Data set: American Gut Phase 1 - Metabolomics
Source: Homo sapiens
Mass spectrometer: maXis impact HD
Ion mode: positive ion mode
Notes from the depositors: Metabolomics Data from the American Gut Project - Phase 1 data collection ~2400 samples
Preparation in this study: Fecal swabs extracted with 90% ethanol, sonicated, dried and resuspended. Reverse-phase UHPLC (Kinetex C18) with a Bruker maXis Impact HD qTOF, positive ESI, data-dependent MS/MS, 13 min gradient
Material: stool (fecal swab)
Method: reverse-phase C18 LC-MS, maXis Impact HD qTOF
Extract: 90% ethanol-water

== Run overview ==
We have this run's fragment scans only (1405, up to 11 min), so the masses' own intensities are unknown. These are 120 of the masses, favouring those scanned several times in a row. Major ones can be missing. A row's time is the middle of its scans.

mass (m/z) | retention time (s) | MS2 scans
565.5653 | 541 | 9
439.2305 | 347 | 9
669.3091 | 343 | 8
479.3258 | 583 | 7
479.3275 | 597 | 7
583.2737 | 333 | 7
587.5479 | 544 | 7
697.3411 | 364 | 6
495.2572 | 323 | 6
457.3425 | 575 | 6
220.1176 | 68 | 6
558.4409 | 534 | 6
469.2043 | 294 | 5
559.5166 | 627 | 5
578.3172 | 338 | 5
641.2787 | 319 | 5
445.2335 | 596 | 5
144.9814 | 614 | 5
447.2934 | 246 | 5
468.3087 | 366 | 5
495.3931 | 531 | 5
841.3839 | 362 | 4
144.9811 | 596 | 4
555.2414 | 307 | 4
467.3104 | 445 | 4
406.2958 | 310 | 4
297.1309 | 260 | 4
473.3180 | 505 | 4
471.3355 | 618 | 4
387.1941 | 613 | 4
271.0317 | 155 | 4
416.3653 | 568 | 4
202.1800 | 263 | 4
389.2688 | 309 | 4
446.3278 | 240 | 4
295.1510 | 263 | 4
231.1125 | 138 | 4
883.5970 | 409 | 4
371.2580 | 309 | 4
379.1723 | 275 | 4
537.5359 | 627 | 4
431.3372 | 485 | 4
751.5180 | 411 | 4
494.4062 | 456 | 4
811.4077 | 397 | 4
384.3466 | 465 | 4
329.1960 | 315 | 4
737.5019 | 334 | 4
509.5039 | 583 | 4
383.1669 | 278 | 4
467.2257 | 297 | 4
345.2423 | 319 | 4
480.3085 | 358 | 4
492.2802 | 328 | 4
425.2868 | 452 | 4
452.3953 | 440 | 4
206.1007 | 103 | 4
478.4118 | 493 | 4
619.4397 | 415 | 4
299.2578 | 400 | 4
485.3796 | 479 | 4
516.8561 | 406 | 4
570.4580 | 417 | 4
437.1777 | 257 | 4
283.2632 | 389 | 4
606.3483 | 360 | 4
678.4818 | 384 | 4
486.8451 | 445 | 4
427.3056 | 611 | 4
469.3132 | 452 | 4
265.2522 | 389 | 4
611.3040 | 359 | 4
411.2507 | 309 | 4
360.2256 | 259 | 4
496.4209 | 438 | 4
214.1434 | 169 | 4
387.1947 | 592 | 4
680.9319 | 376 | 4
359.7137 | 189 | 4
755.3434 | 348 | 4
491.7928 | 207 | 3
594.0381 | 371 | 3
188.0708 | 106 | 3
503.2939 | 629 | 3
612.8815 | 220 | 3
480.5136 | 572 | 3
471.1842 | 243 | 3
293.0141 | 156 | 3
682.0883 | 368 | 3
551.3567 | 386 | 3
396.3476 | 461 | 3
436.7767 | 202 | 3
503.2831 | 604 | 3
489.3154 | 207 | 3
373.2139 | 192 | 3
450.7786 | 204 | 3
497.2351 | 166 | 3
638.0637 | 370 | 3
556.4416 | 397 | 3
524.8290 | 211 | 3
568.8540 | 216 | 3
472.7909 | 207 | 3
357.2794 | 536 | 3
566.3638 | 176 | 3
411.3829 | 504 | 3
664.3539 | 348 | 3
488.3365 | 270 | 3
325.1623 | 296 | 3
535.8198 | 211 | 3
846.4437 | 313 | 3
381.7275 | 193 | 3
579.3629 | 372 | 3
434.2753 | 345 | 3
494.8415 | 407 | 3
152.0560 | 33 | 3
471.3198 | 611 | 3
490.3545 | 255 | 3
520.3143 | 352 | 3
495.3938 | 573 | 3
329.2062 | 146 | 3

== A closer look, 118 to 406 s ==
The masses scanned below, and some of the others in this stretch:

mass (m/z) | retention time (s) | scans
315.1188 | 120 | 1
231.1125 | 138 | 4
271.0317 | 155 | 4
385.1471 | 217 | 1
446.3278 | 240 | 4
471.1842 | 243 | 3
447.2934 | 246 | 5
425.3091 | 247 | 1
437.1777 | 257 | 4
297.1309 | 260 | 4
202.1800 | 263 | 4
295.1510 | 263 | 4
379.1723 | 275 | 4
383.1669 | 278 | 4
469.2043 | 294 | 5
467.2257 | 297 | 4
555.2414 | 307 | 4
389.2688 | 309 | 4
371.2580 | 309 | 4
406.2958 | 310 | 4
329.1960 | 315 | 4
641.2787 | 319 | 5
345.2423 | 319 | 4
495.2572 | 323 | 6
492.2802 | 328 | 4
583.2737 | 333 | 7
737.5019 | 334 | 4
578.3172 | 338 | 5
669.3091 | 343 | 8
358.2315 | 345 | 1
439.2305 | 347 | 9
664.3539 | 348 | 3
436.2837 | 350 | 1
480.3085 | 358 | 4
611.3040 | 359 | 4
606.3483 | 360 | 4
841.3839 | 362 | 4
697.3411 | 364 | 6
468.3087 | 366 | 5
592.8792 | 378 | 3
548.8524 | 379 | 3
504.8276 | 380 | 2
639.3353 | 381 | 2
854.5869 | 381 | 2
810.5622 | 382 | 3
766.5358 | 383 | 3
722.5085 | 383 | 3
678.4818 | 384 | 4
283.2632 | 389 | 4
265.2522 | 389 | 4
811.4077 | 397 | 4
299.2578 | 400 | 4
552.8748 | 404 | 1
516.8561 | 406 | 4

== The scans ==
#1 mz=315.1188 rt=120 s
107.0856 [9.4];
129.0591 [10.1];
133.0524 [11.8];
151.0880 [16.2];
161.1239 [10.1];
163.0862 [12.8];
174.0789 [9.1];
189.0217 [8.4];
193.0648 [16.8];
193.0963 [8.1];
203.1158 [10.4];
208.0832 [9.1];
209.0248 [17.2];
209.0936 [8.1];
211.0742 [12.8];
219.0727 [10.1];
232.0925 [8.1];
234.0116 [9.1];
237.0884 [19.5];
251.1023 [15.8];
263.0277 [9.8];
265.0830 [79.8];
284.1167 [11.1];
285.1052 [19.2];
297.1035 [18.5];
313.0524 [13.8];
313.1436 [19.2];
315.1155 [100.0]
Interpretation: Losses from the precursor: CH2O2 + H2O to 251.1023. By mass alone: 107.0856 C8H11+. Formula: undetermined. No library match.

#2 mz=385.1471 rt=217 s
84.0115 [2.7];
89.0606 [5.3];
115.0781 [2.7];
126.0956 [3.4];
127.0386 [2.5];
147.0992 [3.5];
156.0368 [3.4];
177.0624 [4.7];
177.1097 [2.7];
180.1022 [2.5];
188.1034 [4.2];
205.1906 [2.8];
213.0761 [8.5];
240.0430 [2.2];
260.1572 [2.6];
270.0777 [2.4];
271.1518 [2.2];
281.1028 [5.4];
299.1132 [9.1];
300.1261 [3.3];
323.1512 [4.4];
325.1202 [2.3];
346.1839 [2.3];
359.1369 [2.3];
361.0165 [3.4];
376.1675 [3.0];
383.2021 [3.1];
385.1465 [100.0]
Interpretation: Best ion formula, uncertain: C16H26NaO9+.

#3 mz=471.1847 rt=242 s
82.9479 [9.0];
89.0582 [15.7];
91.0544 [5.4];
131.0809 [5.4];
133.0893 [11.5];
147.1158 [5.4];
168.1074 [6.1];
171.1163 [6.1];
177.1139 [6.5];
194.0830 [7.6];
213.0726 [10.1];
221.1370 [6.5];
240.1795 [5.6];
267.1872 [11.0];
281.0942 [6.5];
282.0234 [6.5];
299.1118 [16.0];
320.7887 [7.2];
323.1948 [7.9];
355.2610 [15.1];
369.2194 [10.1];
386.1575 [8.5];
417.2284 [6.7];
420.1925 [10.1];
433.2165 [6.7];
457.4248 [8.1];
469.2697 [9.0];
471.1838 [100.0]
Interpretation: By mass alone: 171.1163 C13H15+, 147.1158 C11H15+, 131.0809 C5H11N2O2+, 91.0544 C7H7+. Formula: undetermined. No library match.

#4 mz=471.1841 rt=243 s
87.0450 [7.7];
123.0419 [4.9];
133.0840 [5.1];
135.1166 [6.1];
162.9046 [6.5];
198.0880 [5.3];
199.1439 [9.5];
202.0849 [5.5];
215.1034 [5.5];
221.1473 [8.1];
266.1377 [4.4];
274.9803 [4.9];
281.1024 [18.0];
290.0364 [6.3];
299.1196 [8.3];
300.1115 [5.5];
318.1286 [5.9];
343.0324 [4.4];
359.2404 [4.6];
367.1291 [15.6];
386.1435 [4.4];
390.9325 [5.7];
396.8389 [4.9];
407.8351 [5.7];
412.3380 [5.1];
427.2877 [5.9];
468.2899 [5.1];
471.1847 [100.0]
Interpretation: By mass alone: 135.1166 C10H15+. Formula: undetermined. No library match.

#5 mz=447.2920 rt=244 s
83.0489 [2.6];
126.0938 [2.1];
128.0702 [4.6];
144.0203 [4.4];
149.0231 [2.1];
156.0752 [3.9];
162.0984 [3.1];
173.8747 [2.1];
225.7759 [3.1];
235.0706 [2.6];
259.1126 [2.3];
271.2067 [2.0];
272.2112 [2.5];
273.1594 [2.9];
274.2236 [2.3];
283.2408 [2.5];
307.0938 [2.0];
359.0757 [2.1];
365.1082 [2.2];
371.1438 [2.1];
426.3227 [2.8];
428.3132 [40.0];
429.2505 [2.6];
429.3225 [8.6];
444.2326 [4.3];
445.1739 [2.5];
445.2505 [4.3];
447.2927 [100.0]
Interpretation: Best ion formula, uncertain: C21H44NaO8+. This ion alone may not settle the call.

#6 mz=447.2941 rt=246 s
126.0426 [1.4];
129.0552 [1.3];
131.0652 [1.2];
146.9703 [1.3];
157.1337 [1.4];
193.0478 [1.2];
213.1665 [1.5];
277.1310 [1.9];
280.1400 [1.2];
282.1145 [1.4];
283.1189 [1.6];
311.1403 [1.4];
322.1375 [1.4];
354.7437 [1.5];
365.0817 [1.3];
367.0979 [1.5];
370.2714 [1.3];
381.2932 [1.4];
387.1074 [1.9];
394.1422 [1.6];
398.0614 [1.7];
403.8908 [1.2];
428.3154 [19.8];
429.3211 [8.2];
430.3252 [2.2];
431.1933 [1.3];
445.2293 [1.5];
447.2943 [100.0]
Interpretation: Best ion formula, uncertain: C21H44NaO8+. This ion alone may not settle the call.

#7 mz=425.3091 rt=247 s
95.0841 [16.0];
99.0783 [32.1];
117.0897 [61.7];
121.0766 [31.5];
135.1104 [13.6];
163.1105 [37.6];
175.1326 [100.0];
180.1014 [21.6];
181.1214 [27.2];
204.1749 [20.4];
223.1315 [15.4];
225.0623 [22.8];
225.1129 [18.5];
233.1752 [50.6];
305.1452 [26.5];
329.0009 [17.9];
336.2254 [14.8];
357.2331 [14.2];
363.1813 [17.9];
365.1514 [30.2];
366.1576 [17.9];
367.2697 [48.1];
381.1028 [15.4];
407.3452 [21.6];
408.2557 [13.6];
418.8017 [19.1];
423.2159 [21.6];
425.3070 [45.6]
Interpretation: [M+H]+ of C21H44O8; best candidate, uncertain: PPG (7), CC(O)COC(C)COC(C)COC(C)COC(C)COC(C)COC(C)CO.

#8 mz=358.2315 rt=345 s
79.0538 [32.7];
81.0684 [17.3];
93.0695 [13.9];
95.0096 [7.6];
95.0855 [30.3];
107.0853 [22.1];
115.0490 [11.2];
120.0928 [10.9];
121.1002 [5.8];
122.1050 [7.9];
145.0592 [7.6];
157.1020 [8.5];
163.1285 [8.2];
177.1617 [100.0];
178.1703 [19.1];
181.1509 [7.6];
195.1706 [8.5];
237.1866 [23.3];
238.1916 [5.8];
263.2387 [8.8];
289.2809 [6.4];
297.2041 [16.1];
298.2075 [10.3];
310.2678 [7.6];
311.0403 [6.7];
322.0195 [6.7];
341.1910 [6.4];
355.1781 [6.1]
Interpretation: By mass alone: 121.1002 C9H13+, 107.0853 C8H11+, 95.0855 C7H11+, 93.0695 C7H9+, 79.0538 C6H7+. Formula: undetermined. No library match.

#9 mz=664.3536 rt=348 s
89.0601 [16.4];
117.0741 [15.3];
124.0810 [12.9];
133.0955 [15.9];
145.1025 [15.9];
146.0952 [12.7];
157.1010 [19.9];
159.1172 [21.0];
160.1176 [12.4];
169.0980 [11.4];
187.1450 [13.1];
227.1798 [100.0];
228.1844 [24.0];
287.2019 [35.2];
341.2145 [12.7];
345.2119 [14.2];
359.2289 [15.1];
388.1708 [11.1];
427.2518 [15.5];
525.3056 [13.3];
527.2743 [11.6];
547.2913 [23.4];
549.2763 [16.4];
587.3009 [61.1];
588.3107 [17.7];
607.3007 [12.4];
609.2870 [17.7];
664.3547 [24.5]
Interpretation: Best ion formula, uncertain: C31H54NO14+. This ion alone may not settle the call. Confidence 0.70.
Annotated peaks:
  664.3547 = C31H54NO14+ precursor
  588.3107 = C29H48O12+•
  549.2763 = C25H43NO12+•
  547.2913 = C30H43O9+
  527.2743 = C26H41NO10+•
  525.3056 = C28H45O9+
  427.2518 = C19H39O10+
  388.1708 = C18H28O9+•
  341.2145 = C15H33O8+
  227.1798 = C17H23+
  159.1172 = C12H15+
  157.1010 = C12H13+
  89.0601 = C4H9O2+

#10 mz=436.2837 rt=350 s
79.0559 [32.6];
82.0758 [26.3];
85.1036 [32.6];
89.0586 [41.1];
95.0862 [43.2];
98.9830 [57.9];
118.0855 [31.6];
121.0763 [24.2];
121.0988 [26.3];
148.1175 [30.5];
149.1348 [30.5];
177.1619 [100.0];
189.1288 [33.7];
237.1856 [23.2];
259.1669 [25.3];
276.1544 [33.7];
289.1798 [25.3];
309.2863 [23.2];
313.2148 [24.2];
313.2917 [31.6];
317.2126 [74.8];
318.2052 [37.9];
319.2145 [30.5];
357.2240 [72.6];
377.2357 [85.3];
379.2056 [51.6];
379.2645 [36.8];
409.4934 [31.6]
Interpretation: Best ion formula, uncertain: C21H43NO6P+. This scan alone may not settle the call.

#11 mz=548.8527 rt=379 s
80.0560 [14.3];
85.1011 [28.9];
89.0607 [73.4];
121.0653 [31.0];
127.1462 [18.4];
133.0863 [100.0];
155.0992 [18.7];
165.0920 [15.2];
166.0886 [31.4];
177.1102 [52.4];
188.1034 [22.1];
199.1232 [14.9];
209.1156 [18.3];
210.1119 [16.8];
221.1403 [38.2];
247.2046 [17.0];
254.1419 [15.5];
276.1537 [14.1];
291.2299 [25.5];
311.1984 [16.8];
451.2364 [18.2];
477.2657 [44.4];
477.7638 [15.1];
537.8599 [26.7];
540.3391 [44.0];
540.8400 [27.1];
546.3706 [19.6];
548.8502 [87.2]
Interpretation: By mass alone: 133.0863 C6H13O3+, 121.0653 C8H9O+, 85.1011 C6H13+. Formula: undetermined. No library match.

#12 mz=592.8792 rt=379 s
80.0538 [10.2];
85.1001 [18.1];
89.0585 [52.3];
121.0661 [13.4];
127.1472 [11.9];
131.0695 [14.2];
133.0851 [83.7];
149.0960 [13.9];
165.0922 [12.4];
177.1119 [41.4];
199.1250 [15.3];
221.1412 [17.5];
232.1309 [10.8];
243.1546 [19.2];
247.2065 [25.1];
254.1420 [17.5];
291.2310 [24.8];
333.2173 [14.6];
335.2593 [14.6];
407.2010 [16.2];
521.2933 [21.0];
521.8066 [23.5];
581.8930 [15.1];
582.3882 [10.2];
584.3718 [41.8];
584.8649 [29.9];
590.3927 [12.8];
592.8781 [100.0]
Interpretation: By mass alone: 149.0960 C10H13O+, 127.1472 C9H19+, 85.1001 C6H13+. Formula: undetermined. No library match.

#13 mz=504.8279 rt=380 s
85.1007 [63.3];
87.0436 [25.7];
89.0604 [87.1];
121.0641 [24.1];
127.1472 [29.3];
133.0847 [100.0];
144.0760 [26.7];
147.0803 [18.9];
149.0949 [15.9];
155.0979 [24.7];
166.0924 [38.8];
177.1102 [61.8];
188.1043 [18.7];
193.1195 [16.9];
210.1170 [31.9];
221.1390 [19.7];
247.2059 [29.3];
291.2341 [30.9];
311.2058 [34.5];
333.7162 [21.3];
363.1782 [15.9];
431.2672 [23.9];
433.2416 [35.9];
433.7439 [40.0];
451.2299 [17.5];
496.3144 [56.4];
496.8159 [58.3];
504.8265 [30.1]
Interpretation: By mass alone: 144.0760 C5H10N3O2+, 127.1472 C9H19+, 89.0604 C4H9O2+, 87.0436 C4H7O2+, 85.1007 C6H13+. Formula: undetermined. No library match.

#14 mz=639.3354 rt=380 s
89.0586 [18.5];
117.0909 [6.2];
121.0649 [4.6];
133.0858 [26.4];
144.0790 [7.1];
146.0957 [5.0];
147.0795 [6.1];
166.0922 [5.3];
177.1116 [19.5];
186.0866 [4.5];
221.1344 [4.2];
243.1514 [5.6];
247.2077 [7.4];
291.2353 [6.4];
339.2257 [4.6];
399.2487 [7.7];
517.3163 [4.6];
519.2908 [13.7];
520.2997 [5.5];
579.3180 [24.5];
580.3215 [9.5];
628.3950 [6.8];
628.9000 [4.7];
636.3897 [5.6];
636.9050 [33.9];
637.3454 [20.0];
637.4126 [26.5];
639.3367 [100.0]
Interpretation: Best ion formula, uncertain: C31H52NaO12+. This scan alone may not settle the call. Confidence 0.70.
Annotated peaks:
  639.3367 = C31H52NaO12+ precursor
  579.3180 = C31H47O10+
  519.2908 = C27H44NaO8+
  517.3163 = C30H45O7+
  399.2487 = C23H36NaO4+
  177.1116 = C8H17O4+
  147.0795 = C10H11O+
  133.0858 = C6H13O3+
  121.0649 = C8H9O+
  117.0909 = C6H13O2+
  89.0586 = C4H9O2+

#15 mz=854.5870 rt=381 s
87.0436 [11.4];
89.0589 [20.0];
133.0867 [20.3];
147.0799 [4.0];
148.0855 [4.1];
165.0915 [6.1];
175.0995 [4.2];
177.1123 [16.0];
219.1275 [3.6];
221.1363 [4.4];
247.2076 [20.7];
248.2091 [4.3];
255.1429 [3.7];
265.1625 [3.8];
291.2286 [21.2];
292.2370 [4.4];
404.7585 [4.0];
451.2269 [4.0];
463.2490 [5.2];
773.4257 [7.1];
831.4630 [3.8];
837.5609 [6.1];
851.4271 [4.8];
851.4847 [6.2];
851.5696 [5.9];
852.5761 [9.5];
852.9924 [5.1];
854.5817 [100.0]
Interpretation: Best ion formula, uncertain: C43H84NO15+. This scan alone may not settle the call.

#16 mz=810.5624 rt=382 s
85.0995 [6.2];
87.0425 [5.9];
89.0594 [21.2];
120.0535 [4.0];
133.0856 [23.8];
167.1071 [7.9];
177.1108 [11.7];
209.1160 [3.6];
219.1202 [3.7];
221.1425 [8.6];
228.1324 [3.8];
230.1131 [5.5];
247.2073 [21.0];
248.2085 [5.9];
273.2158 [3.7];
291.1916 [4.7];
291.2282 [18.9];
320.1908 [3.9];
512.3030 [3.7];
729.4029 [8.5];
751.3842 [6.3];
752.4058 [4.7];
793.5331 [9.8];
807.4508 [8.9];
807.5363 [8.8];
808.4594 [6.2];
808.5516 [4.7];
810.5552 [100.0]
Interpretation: Best ion formula, uncertain: C41H80NO14+. This scan alone may not settle the call.

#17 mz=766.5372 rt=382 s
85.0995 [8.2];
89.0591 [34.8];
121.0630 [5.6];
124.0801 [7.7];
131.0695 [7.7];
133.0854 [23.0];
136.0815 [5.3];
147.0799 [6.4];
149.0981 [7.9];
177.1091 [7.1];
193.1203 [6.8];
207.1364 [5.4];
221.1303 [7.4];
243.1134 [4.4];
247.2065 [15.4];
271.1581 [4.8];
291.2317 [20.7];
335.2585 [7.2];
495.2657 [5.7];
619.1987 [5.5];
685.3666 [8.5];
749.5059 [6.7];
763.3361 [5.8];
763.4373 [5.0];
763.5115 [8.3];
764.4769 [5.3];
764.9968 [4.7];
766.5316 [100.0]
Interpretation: By mass alone: 89.0591 C4H9O2+. Formula: undetermined. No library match.

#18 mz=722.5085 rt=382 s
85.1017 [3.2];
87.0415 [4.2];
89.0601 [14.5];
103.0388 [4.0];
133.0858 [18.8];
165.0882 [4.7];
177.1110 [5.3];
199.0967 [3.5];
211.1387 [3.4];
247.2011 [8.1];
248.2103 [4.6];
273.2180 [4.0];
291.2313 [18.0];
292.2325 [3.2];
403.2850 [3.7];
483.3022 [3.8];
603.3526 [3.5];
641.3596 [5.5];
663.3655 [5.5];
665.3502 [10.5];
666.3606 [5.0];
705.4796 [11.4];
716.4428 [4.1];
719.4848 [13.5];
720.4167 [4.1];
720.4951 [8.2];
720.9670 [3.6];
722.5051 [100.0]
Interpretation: Best ion formula, uncertain: C37H72NO12+.

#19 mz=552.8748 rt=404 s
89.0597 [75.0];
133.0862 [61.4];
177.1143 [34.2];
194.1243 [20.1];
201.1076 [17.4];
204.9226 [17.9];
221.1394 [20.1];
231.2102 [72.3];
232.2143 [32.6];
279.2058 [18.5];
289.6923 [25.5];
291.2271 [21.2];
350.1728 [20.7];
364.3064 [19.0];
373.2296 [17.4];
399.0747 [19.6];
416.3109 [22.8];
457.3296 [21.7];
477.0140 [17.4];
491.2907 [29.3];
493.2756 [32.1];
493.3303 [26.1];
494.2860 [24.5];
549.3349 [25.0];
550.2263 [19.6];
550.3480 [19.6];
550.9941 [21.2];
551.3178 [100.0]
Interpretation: By mass alone: 133.0862 C6H13O3+, 89.0597 C4H9O2+. Formula: undetermined. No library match.

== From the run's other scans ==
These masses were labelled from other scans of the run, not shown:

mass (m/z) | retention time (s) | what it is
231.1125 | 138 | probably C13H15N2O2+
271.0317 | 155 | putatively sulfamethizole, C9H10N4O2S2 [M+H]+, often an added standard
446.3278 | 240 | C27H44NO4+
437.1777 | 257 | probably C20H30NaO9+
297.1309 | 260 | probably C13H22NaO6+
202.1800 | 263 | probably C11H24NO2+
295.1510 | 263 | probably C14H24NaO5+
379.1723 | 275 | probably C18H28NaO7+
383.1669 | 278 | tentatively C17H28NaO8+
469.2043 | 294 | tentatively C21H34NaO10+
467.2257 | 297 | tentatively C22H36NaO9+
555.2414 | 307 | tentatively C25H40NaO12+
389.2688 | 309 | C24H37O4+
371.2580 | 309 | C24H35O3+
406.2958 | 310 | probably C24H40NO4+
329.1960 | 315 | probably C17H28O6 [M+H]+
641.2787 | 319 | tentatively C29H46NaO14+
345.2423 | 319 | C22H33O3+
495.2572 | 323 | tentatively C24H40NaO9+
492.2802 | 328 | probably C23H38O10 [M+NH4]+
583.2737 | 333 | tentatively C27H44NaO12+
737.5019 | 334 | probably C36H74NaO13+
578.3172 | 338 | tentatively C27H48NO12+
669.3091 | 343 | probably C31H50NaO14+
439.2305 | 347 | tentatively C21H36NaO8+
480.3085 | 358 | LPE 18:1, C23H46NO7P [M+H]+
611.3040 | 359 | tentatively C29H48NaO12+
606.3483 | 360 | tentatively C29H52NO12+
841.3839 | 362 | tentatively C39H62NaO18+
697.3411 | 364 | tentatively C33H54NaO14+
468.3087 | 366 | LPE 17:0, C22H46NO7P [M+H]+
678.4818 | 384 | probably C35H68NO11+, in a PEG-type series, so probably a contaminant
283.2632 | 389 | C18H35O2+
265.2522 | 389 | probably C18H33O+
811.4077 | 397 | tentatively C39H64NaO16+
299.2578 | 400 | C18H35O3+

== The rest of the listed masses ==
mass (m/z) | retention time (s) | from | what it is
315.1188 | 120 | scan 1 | not assigned
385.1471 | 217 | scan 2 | tentatively C16H26NaO9+
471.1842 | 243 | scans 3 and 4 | not assigned
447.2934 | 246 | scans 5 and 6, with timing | probably [M+Na]+ of the molecule that gives 425.3091 (tentatively PPG (7)), usually a lab contaminant
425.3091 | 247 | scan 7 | tentatively PPG (7), C21H44O8 [M+H]+, usually a lab contaminant
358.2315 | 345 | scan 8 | not assigned
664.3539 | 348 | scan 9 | tentatively C31H54NO14+
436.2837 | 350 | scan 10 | tentatively C21H43NO6P+
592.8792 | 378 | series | likely an ethoxylated polymer, in a series 44.026 Da apart in neutral mass
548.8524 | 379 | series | likely an ethoxylated polymer, in a series 44.026 Da apart in neutral mass
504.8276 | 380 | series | likely an ethoxylated polymer, in a series 44.026 Da apart in neutral mass
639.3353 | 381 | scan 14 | tentatively C31H52NaO12+
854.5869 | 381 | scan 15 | tentatively C43H84NO15+, in a PEG-type series, so probably a contaminant
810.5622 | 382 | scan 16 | tentatively C41H80NO14+, in a PEG-type series, so probably a contaminant
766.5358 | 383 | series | likely an ethoxylated polymer, in a series 44.026 Da apart in neutral mass
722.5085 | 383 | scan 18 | tentatively C37H72NO12+, in a PEG-type series, so probably a contaminant
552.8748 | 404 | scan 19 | not assigned
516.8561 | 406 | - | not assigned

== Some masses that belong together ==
- At 247 s, 2 masses probably come from one molecule, tentatively PPG (7) (C21H44O8), usually a lab contaminant: 425.3091 [M+H]+ and 447.2934 [M+Na]+.